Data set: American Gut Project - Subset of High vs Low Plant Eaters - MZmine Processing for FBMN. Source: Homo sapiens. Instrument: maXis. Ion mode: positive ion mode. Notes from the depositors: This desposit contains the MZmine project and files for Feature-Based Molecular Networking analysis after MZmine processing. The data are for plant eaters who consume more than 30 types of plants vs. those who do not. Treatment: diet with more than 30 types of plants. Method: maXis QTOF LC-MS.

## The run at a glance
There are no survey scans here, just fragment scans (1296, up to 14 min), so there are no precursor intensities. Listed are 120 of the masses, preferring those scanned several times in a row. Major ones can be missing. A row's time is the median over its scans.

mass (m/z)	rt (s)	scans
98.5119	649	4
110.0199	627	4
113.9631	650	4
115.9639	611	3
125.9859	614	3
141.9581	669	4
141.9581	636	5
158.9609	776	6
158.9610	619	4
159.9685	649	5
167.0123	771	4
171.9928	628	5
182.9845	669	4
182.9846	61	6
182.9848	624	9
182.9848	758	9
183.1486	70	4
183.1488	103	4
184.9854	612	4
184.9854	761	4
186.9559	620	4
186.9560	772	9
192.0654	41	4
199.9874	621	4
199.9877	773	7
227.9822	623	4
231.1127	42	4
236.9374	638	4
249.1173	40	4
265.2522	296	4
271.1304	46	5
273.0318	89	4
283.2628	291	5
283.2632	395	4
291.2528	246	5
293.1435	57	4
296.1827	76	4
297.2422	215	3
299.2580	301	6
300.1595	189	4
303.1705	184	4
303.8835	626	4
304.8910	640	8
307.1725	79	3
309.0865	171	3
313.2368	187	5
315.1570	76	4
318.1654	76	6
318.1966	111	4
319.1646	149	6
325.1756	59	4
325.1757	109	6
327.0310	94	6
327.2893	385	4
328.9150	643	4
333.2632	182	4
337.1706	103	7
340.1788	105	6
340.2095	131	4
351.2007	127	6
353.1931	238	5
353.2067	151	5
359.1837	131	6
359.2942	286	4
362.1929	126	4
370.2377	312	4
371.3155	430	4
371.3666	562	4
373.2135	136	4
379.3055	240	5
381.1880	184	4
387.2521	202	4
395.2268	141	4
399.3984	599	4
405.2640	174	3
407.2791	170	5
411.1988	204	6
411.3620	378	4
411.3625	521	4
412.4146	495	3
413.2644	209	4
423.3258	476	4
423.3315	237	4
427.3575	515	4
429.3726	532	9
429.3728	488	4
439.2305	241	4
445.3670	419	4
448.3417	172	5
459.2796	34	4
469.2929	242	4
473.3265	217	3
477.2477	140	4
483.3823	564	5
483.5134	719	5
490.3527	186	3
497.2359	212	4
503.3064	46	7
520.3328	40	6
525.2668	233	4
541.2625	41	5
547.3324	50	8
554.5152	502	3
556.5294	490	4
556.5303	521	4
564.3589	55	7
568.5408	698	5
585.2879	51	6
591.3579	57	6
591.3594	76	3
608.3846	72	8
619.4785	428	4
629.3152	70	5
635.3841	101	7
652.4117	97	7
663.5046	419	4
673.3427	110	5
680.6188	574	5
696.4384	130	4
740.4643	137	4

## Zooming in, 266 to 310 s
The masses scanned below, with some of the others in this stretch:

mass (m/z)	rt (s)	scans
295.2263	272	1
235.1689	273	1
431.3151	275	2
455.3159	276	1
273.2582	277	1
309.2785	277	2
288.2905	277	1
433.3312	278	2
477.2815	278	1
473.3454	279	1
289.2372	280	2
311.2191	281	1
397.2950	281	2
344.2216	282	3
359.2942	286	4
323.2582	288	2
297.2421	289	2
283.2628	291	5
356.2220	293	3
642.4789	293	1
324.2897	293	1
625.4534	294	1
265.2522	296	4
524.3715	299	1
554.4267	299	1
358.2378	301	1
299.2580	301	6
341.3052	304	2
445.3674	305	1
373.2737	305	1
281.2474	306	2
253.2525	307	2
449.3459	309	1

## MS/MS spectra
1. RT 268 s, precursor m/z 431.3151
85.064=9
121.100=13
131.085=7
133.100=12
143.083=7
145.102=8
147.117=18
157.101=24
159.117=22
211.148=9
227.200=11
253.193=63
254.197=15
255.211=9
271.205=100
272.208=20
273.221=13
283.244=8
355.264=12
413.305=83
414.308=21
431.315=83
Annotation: Ion formula C27H43O4+; adduct and structure open. Estimated probability 1.00. Class: Steroids and steroid derivatives.
Peaks:
  431.315 = C27H43O4+ (precursor)
  413.305 = C27H41O3+ loss of H2O
  273.221 = C19H29O+
  271.205 = C19H27O+
  255.211 = C19H27+
  253.193 = C19H25+
  227.200 = C14H27O2+
  211.148 = C16H19+
  159.117 = C12H15+
  157.101 = C12H13+
  147.117 = C11H15+
  145.102 = C11H13+
  133.100 = C10H13+
  131.085 = C10H11+
  121.100 = C9H13+
  85.064 = C5H9O+

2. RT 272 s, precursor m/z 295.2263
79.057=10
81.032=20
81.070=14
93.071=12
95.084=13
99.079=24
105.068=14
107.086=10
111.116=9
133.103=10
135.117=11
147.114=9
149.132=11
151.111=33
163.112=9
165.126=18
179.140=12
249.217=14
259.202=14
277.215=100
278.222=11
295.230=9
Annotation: Ion formula C18H31O3+; adduct and structure open. Estimated probability 1.00.
Peaks:
  277.215 = C18H29O2+ loss of H2O
  165.126 = C11H17O+
  151.111 = C10H15O+
  149.132 = C11H17+
  135.117 = C10H15+
  111.116 = C8H15+
  99.079 = C6H11O+
  95.084 = C7H11+
  81.070 = C6H9+

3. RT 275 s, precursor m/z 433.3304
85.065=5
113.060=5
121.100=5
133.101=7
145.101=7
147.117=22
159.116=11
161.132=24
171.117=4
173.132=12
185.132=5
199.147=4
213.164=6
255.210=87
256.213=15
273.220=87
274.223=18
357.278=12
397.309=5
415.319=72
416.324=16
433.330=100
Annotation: Ion formula C27H45O4+; adduct and structure open. Estimated probability 1.00.
Peaks:
  433.330 = C27H45O4+ (precursor)
  415.319 = C27H43O3+ loss of H2O
  397.309 = C27H41O2+ loss of 2 H2O
  357.278 = C24H37O2+ loss of C3H8O2
  273.220 = C19H29O+
  255.210 = C19H27+
  199.147 = C15H19+
  185.132 = C14H17+
  173.132 = C13H17+
  171.117 = C13H15+
  161.132 = C12H17+
  159.116 = C12H15+
  147.117 = C11H15+
  145.101 = C11H13+
  133.101 = C10H13+
  121.100 = C9H13+
  113.060 = C6H9O2+
  85.065 = C5H9O+

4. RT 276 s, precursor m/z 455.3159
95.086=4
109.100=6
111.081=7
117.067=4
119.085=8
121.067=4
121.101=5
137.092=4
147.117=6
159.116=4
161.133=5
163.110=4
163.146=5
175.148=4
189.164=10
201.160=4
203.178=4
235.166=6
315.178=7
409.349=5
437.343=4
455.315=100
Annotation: Ion formula C29H43O4+; adduct and structure open. Estimated probability 0.96.
Peaks:
  455.315 = C29H43O4+ (precursor)
  203.178 = C15H23+
  189.164 = C14H21+
  175.148 = C13H19+
  161.133 = C12H17+
  159.116 = C12H15+
  147.117 = C11H15+
  121.101 = C9H13+
  119.085 = C9H11+
  109.100 = C8H13+
  95.086 = C7H11+

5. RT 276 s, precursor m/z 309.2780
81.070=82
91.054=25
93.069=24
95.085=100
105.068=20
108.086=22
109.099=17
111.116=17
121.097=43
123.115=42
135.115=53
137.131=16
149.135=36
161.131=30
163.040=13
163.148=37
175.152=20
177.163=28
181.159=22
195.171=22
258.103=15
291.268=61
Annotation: Ion formula C20H37O2+; adduct and structure open. Estimated probability 1.00.
Peaks:
  291.268 = C20H35O+ loss of H2O
  181.159 = C12H21O+
  177.163 = C13H21+
  163.148 = C12H19+
  161.131 = C12H17+
  137.131 = C10H17+
  111.116 = C8H15+
  95.085 = C7H11+
  93.069 = C7H9+
  91.054 = C7H7+
  81.070 = C6H9+

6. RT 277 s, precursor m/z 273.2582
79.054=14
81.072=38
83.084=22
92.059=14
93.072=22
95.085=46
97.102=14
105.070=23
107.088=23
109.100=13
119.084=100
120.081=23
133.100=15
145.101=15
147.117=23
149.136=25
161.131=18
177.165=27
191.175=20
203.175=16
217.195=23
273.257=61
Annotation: Neutral losses: C4H8 to 217.195. Fragments with one fitting formula: 145.101 C11H13+, 105.070 C8H9+, 95.085 C7H11+, 79.054 C6H7+.

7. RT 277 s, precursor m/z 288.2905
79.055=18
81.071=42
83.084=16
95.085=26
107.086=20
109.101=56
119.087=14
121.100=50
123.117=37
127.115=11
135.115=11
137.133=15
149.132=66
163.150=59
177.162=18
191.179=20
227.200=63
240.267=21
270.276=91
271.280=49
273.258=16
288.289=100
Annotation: Fragments with one fitting formula: 79.055 C6H7+.

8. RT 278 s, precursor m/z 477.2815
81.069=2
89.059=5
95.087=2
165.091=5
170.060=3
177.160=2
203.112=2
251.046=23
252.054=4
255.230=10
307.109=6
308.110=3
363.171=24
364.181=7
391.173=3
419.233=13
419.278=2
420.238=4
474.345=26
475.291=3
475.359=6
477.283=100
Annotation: Fragments with one fitting formula: 89.059 C4H9O2+. Possible markers: 89.059 (polyethylene glycol unit).

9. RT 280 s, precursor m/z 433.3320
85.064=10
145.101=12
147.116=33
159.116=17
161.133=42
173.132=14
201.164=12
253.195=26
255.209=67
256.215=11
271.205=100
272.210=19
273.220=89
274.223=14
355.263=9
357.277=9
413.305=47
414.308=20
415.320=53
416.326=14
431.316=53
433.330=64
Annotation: Ion formula C27H45O4+; adduct and structure open. Estimated probability 0.99.
Peaks:
  433.330 = C27H45O4+ (precursor)
  415.320 = C27H43O3+ loss of H2O
  357.277 = C24H37O2+ loss of C3H8O2
  355.263 = C24H35O2+
  273.220 = C19H29O+
  271.205 = C19H27O+
  255.209 = C19H27+
  173.132 = C13H17+
  161.133 = C12H17+
  159.116 = C12H15+
  147.116 = C11H15+
  145.101 = C11H13+
  85.064 = C5H9O+

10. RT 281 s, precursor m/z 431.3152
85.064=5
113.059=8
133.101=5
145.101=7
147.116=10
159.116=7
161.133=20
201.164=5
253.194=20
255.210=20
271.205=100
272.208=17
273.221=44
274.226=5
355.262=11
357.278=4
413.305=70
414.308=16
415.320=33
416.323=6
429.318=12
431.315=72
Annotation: Ion formula C27H43O4+; adduct and structure open. Estimated probability 1.00.
Peaks:
  431.315 = C27H43O4+ (precursor)
  413.305 = C27H41O3+ loss of H2O
  357.278 = C24H37O2+ loss of C3H6O2
  355.262 = C24H35O2+ loss of C3H8O2
  273.221 = C19H29O+
  271.205 = C19H27O+
  255.210 = C19H27+
  253.194 = C19H25+
  201.164 = C15H21+
  161.133 = C12H17+
  159.116 = C12H15+
  147.116 = C11H15+
  145.101 = C11H13+
  133.101 = C10H13+
  113.059 = C6H9O2+
  85.064 = C5H9O+

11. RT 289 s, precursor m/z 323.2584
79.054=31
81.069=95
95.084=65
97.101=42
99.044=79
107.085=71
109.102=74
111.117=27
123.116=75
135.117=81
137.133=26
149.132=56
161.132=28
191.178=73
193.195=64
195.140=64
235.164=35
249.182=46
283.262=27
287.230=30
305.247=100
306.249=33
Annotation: Ion formula C20H35O3+; adduct and structure open. Estimated probability 1.00.
Peaks:
  305.247 = C20H33O2+ loss of H2O
  193.195 = C14H25+
  191.178 = C14H23+
  161.132 = C12H17+
  149.132 = C11H17+
  137.133 = C10H17+
  135.117 = C10H15+
  123.116 = C9H15+
  111.117 = C8H15+
  107.085 = C8H11+
  99.044 = C5H7O2+
  97.101 = C7H13+
  81.069 = C6H9+
  79.054 = C6H7+

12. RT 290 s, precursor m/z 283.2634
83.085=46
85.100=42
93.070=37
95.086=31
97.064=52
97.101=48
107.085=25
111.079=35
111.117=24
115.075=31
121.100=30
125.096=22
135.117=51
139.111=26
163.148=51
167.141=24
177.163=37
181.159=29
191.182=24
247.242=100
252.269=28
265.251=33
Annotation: Ion formula C18H35O2+; adduct and structure open. May be an in-source fragment. Estimated probability 1.00.
Peaks:
  265.251 = C18H33O+ loss of H2O
  247.242 = C18H31+ loss of 2 H2O
  181.159 = C12H21O+
  139.111 = C9H15O+
  135.117 = C10H15+
  125.096 = C8H13O+
  121.100 = C9H13+
  115.075 = C6H11O2+
  111.117 = C8H15+
  111.079 = C7H11O+
  107.085 = C8H11+
  97.101 = C7H13+
  97.064 = C6H9O+
  95.086 = C7H11+
  93.070 = C7H9+
  85.100 = C6H13+
  83.085 = C6H11+

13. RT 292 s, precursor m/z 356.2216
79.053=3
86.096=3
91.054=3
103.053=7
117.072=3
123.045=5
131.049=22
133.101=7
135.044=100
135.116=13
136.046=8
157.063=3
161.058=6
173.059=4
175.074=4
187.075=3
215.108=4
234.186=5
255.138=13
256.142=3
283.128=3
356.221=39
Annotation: Ion formula C22H30NO3+; adduct and structure open. Estimated probability 1.00. Class: Benzodioxoles.
Peaks:
  356.221 = C22H30NO3+ (precursor)
  255.138 = C17H19O2+
  175.074 = C11H11O2+
  173.059 = C11H9O2+
  135.116 = C10H15+
  135.044 = C8H7O2+
  133.101 = C10H13+
  131.049 = C9H7O+
  123.045 = C7H7O2+
  103.053 = C8H7+

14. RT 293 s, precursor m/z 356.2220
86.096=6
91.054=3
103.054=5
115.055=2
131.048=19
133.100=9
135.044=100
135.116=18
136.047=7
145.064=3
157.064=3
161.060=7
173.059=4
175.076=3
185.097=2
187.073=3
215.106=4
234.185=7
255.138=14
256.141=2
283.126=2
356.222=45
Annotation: Ion formula C22H30NO3+; adduct and structure open. Estimated probability 1.00. Class: Benzodioxoles.
Peaks:
  356.222 = C22H30NO3+ (precursor)
  255.138 = C17H19O2+
  234.185 = C15H24NO+
  161.060 = C10H9O2+
  135.116 = C10H15+
  135.044 = C8H7O2+
  133.100 = C10H13+
  131.048 = C9H7O+
  103.054 = C8H7+
  86.096 = C5H12N+

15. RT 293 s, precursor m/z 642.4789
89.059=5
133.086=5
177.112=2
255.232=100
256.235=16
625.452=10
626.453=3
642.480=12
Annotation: [M+NH4]+ of C32H64O11; probably CCCCCCCCCCCCCC(=O)OCCOCCOCCOCCOCCOCCOCCOCCOCCO or a near isomer. Estimated probability 0.73. Class: Fatty Acyls.
Peaks:
  642.480 = C32H68NO11+ (precursor)
  625.452 = C32H65O11+ loss of NH3
  255.232 = C16H31O2+
  133.086 = C6H13O3+
  89.059 = C4H9O2+

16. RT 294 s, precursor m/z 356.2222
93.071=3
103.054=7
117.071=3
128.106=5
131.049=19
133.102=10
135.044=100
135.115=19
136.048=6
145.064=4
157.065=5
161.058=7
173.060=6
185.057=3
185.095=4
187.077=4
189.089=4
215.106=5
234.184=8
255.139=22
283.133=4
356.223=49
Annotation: Ion formula C22H30NO3+; adduct and structure open. Estimated probability 1.00. Class: Benzodioxoles.
Peaks:
  356.223 = C22H30NO3+ (precursor)
  283.133 = C18H19O3+ loss of C4H11N
  234.184 = C15H24NO+
  215.106 = C14H15O2+
  173.060 = C11H9O2+
  157.065 = C11H9O+
  135.115 = C10H15+
  135.044 = C8H7O2+
  131.049 = C9H7O+
  128.106 = C7H14NO+
  103.054 = C8H7+

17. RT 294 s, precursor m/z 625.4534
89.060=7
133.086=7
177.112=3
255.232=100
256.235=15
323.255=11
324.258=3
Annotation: Elutes with scan 15, and the two masses fit one molecule, C32H64O11, as [M+NH4]+ there and [M+H]+ here. That would make the ion C32H65O11+.
Peaks:
  255.232 = C16H31O2+
  133.086 = C6H13O3+
  89.060 = C4H9O2+

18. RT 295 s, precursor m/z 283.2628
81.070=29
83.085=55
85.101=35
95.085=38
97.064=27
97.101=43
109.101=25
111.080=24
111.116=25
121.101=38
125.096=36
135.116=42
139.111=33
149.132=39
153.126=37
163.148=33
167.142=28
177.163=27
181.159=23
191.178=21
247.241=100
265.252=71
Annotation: Ion formula C18H35O2+; adduct and structure open. May be an in-source fragment. Estimated probability 1.00.
Peaks:
  265.252 = C18H33O+ loss of H2O
  247.241 = C18H31+ loss of 2 H2O
  181.159 = C12H21O+
  167.142 = C11H19O+
  153.126 = C10H17O+
  149.132 = C11H17+
  139.111 = C9H15O+
  135.116 = C10H15+
  125.096 = C8H13O+
  121.101 = C9H13+
  111.116 = C8H15+
  111.080 = C7H11O+
  109.101 = C8H13+
  97.101 = C7H13+
  97.064 = C6H9O+
  95.085 = C7H11+
  85.101 = C6H13+
  83.085 = C6H11+
  81.070 = C6H9+

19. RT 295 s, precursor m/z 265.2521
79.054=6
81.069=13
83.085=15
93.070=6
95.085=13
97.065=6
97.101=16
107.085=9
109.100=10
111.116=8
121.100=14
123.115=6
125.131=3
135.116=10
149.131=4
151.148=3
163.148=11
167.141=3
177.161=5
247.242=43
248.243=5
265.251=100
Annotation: Ion formula C18H33O+; adduct and structure open. Estimated probability 1.00.
Peaks:
  265.251 = C18H33O+ (precursor)
  247.242 = C18H31+ loss of H2O
  163.148 = C12H19+
  151.148 = C11H19+
  149.131 = C11H17+
  135.116 = C10H15+
  125.131 = C9H17+
  121.100 = C9H13+
  111.116 = C8H15+
  109.100 = C8H13+
  107.085 = C8H11+
  97.101 = C7H13+
  97.065 = C6H9O+
  95.085 = C7H11+
  93.070 = C7H9+
  83.085 = C6H11+
  81.069 = C6H9+
  79.054 = C6H7+

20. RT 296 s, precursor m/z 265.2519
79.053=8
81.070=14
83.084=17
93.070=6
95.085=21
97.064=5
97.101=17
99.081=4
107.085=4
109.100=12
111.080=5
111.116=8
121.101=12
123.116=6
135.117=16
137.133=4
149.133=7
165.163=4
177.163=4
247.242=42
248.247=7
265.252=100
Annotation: Ion formula C18H33O+; adduct and structure open. Estimated probability 1.00. Class: Fatty Acyls.
Peaks:
  265.252 = C18H33O+ (precursor)
  247.242 = C18H31+ loss of H2O
  177.163 = C13H21+ loss of C5H12O
  165.163 = C12H21+
  149.133 = C11H17+
  137.133 = C10H17+
  135.117 = C10H15+
  123.116 = C9H15+
  121.101 = C9H13+
  111.116 = C8H15+
  111.080 = C7H11O+
  109.100 = C8H13+
  107.085 = C8H11+
  97.101 = C7H13+
  97.064 = C6H9O+
  95.085 = C7H11+
  93.070 = C7H9+
  83.084 = C6H11+
  81.070 = C6H9+
  79.053 = C6H7+

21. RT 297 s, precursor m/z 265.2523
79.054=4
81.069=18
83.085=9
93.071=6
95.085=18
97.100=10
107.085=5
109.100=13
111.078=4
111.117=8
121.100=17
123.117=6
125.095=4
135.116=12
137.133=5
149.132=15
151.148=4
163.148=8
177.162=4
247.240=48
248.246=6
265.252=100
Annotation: Ion formula C18H33O+; adduct and structure open. Estimated probability 1.00.
Peaks:
  265.252 = C18H33O+ (precursor)
  247.240 = C18H31+ loss of H2O
  163.148 = C12H19+
  151.148 = C11H19+
  149.132 = C11H17+
  137.133 = C10H17+
  135.116 = C10H15+
  125.095 = C8H13O+
  123.117 = C9H15+
  111.117 = C8H15+
  109.100 = C8H13+
  107.085 = C8H11+
  95.085 = C7H11+
  83.085 = C6H11+
  81.069 = C6H9+
  79.054 = C6H7+

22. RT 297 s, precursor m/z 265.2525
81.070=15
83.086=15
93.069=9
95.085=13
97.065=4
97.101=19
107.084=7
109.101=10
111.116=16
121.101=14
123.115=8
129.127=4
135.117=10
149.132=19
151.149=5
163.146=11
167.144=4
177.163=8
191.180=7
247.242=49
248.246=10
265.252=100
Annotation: Ion formula C18H33O+; adduct and structure open. Estimated probability 1.00. Class: Fatty Acyls.
Peaks:
  265.252 = C18H33O+ (precursor)
  247.242 = C18H31+ loss of H2O
  177.163 = C13H21+ loss of C5H12O
  149.132 = C11H17+
  135.117 = C10H15+
  129.127 = C8H17O+
  121.101 = C9H13+
  111.116 = C8H15+
  109.101 = C8H13+
  97.101 = C7H13+
  97.065 = C6H9O+
  95.085 = C7H11+
  93.069 = C7H9+
  83.086 = C6H11+
  81.070 = C6H9+

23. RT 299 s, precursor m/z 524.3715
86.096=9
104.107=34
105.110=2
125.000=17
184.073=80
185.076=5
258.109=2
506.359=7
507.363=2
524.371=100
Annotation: [M+H]+ of LPC 18:0, C26H54NO7P (rule-based lipid annotation).
Peaks:
  524.371 = C26H55NO7P+ (precursor)
  506.359 = C26H53NO6P+ loss of H2O
  184.073 = C5H15NO4P+
  125.000 = C2H6O4P+
  104.107 = C5H14NO+
  86.096 = C5H12N+

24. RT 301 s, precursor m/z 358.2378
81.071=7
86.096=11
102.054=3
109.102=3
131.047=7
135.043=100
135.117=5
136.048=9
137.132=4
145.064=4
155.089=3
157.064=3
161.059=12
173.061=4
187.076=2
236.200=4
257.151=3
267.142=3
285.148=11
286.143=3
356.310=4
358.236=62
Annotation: Ion C22H32NO3+, likely [M+H]+ of C22H31NO3; structure open. Estimated probability 0.92. Class: Benzodioxoles.
Peaks:
  358.236 = C22H32NO3+ (precursor)
  285.148 = C18H21O3+ loss of C4H11N
  161.059 = C10H9O2+
  135.043 = C8H7O2+
  86.096 = C5H12N+
Structure candidates for C22H31NO3 [M+H]+, most likely first:
  CC(C)CNC(=O)C=CCCCCCCC=Cc1ccc2c(c1)OCO2 (44%)
  11-(1,3-benzodioxol-5-yl)-N-butan-2-ylundeca-2,10-dienamide, CCC(C)NC(=O)C=CCCCCCCC=Cc1ccc2c(c1)OCO2 (3%)
  not listed (53%)

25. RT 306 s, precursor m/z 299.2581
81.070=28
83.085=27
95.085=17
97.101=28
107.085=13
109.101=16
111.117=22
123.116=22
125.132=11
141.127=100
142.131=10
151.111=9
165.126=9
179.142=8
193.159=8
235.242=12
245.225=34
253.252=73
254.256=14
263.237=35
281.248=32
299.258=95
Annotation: Ion formula C18H35O3+; adduct and structure open. Estimated probability 1.00. Class: Fatty Acyls.
Peaks:
  299.258 = C18H35O3+ (precursor)
  263.237 = C18H31O+ loss of 2 H2O
  253.252 = C17H33O+ loss of CH2O2
  245.225 = C18H29+ loss of 3 H2O
  235.242 = C17H31+ loss of CH2O2 + H2O
  151.111 = C10H15O+
  141.127 = C9H17O+
  125.132 = C9H17+
  123.116 = C9H15+
  111.117 = C8H15+
  109.101 = C8H13+
  107.085 = C8H11+
  97.101 = C7H13+
  95.085 = C7H11+
  83.085 = C6H11+
  81.070 = C6H9+

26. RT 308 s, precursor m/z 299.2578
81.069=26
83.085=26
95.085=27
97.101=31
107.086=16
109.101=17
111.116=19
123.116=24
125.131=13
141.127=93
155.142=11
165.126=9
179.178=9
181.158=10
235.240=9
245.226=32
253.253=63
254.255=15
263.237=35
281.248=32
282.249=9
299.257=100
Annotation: Ion formula C18H35O3+; adduct and structure open. Estimated probability 1.00. Class: Fatty Acyls.
Peaks:
  299.257 = C18H35O3+ (precursor)
  263.237 = C18H31O+ loss of 2 H2O
  253.253 = C17H33O+ loss of CH2O2
  245.226 = C18H29+ loss of 3 H2O
  181.158 = C12H21O+
  179.178 = C13H23+
  155.142 = C10H19O+
  141.127 = C9H17O+
  125.131 = C9H17+
  123.116 = C9H15+
  111.116 = C8H15+
  109.101 = C8H13+
  107.086 = C8H11+
  97.101 = C7H13+
  95.085 = C7H11+
  83.085 = C6H11+
  81.069 = C6H9+

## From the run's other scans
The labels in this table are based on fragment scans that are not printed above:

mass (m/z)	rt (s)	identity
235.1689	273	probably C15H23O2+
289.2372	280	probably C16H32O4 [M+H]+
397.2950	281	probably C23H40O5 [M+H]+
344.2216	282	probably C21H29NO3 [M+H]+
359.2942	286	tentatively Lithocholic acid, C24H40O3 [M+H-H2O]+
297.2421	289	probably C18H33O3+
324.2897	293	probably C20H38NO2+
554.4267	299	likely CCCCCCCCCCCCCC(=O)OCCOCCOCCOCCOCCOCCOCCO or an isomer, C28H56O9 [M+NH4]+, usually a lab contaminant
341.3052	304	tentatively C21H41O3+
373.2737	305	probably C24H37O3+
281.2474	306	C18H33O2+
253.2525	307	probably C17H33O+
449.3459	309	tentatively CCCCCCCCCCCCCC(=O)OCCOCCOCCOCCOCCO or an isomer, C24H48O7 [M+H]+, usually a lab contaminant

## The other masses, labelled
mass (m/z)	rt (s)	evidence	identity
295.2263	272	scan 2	C18H31O3+
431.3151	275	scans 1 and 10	C27H43O4+
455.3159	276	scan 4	C29H43O4+
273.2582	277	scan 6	unlabelled
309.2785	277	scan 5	C20H37O2+
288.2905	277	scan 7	unlabelled
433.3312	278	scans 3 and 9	C27H45O4+
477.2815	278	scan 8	unlabelled
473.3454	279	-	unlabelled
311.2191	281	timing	probably [M+Na]+ of the molecule that gives 289.2372 (C16H32O4)
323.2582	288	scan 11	C20H35O3+
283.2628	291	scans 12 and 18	C18H35O2+
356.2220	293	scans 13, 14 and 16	C22H30NO3+
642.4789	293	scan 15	likely CCCCCCCCCCCCCC(=O)OCCOCCOCCOCCOCCOCCOCCOCCOCCO or an isomer, C32H64O11 [M+NH4]+, usually a lab contaminant
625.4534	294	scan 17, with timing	probably [M+H]+ of the molecule that gives 642.4789 (C32H64O11), usually a lab contaminant
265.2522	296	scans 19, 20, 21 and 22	C18H33O+
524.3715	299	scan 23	LPC 18:0, C26H54NO7P [M+H]+
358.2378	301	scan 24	probably C22H31NO3 [M+H]+
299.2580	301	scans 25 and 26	C18H35O3+
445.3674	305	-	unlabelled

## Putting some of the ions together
- At 280 s, 2 masses probably come from one molecule, C16H32O4: 289.2372 [M+H]+ and 311.2191 [M+Na]+.
- At 293 s, 2 masses probably come from one molecule, likely CCCCCCCCCCCCCC(=O)OCCOCCOCCOCCOCCOCCOCCOCCOCCO or an isomer (C32H64O11), usually a lab contaminant: 642.4789 [M+NH4]+ and 625.4534 [M+H]+.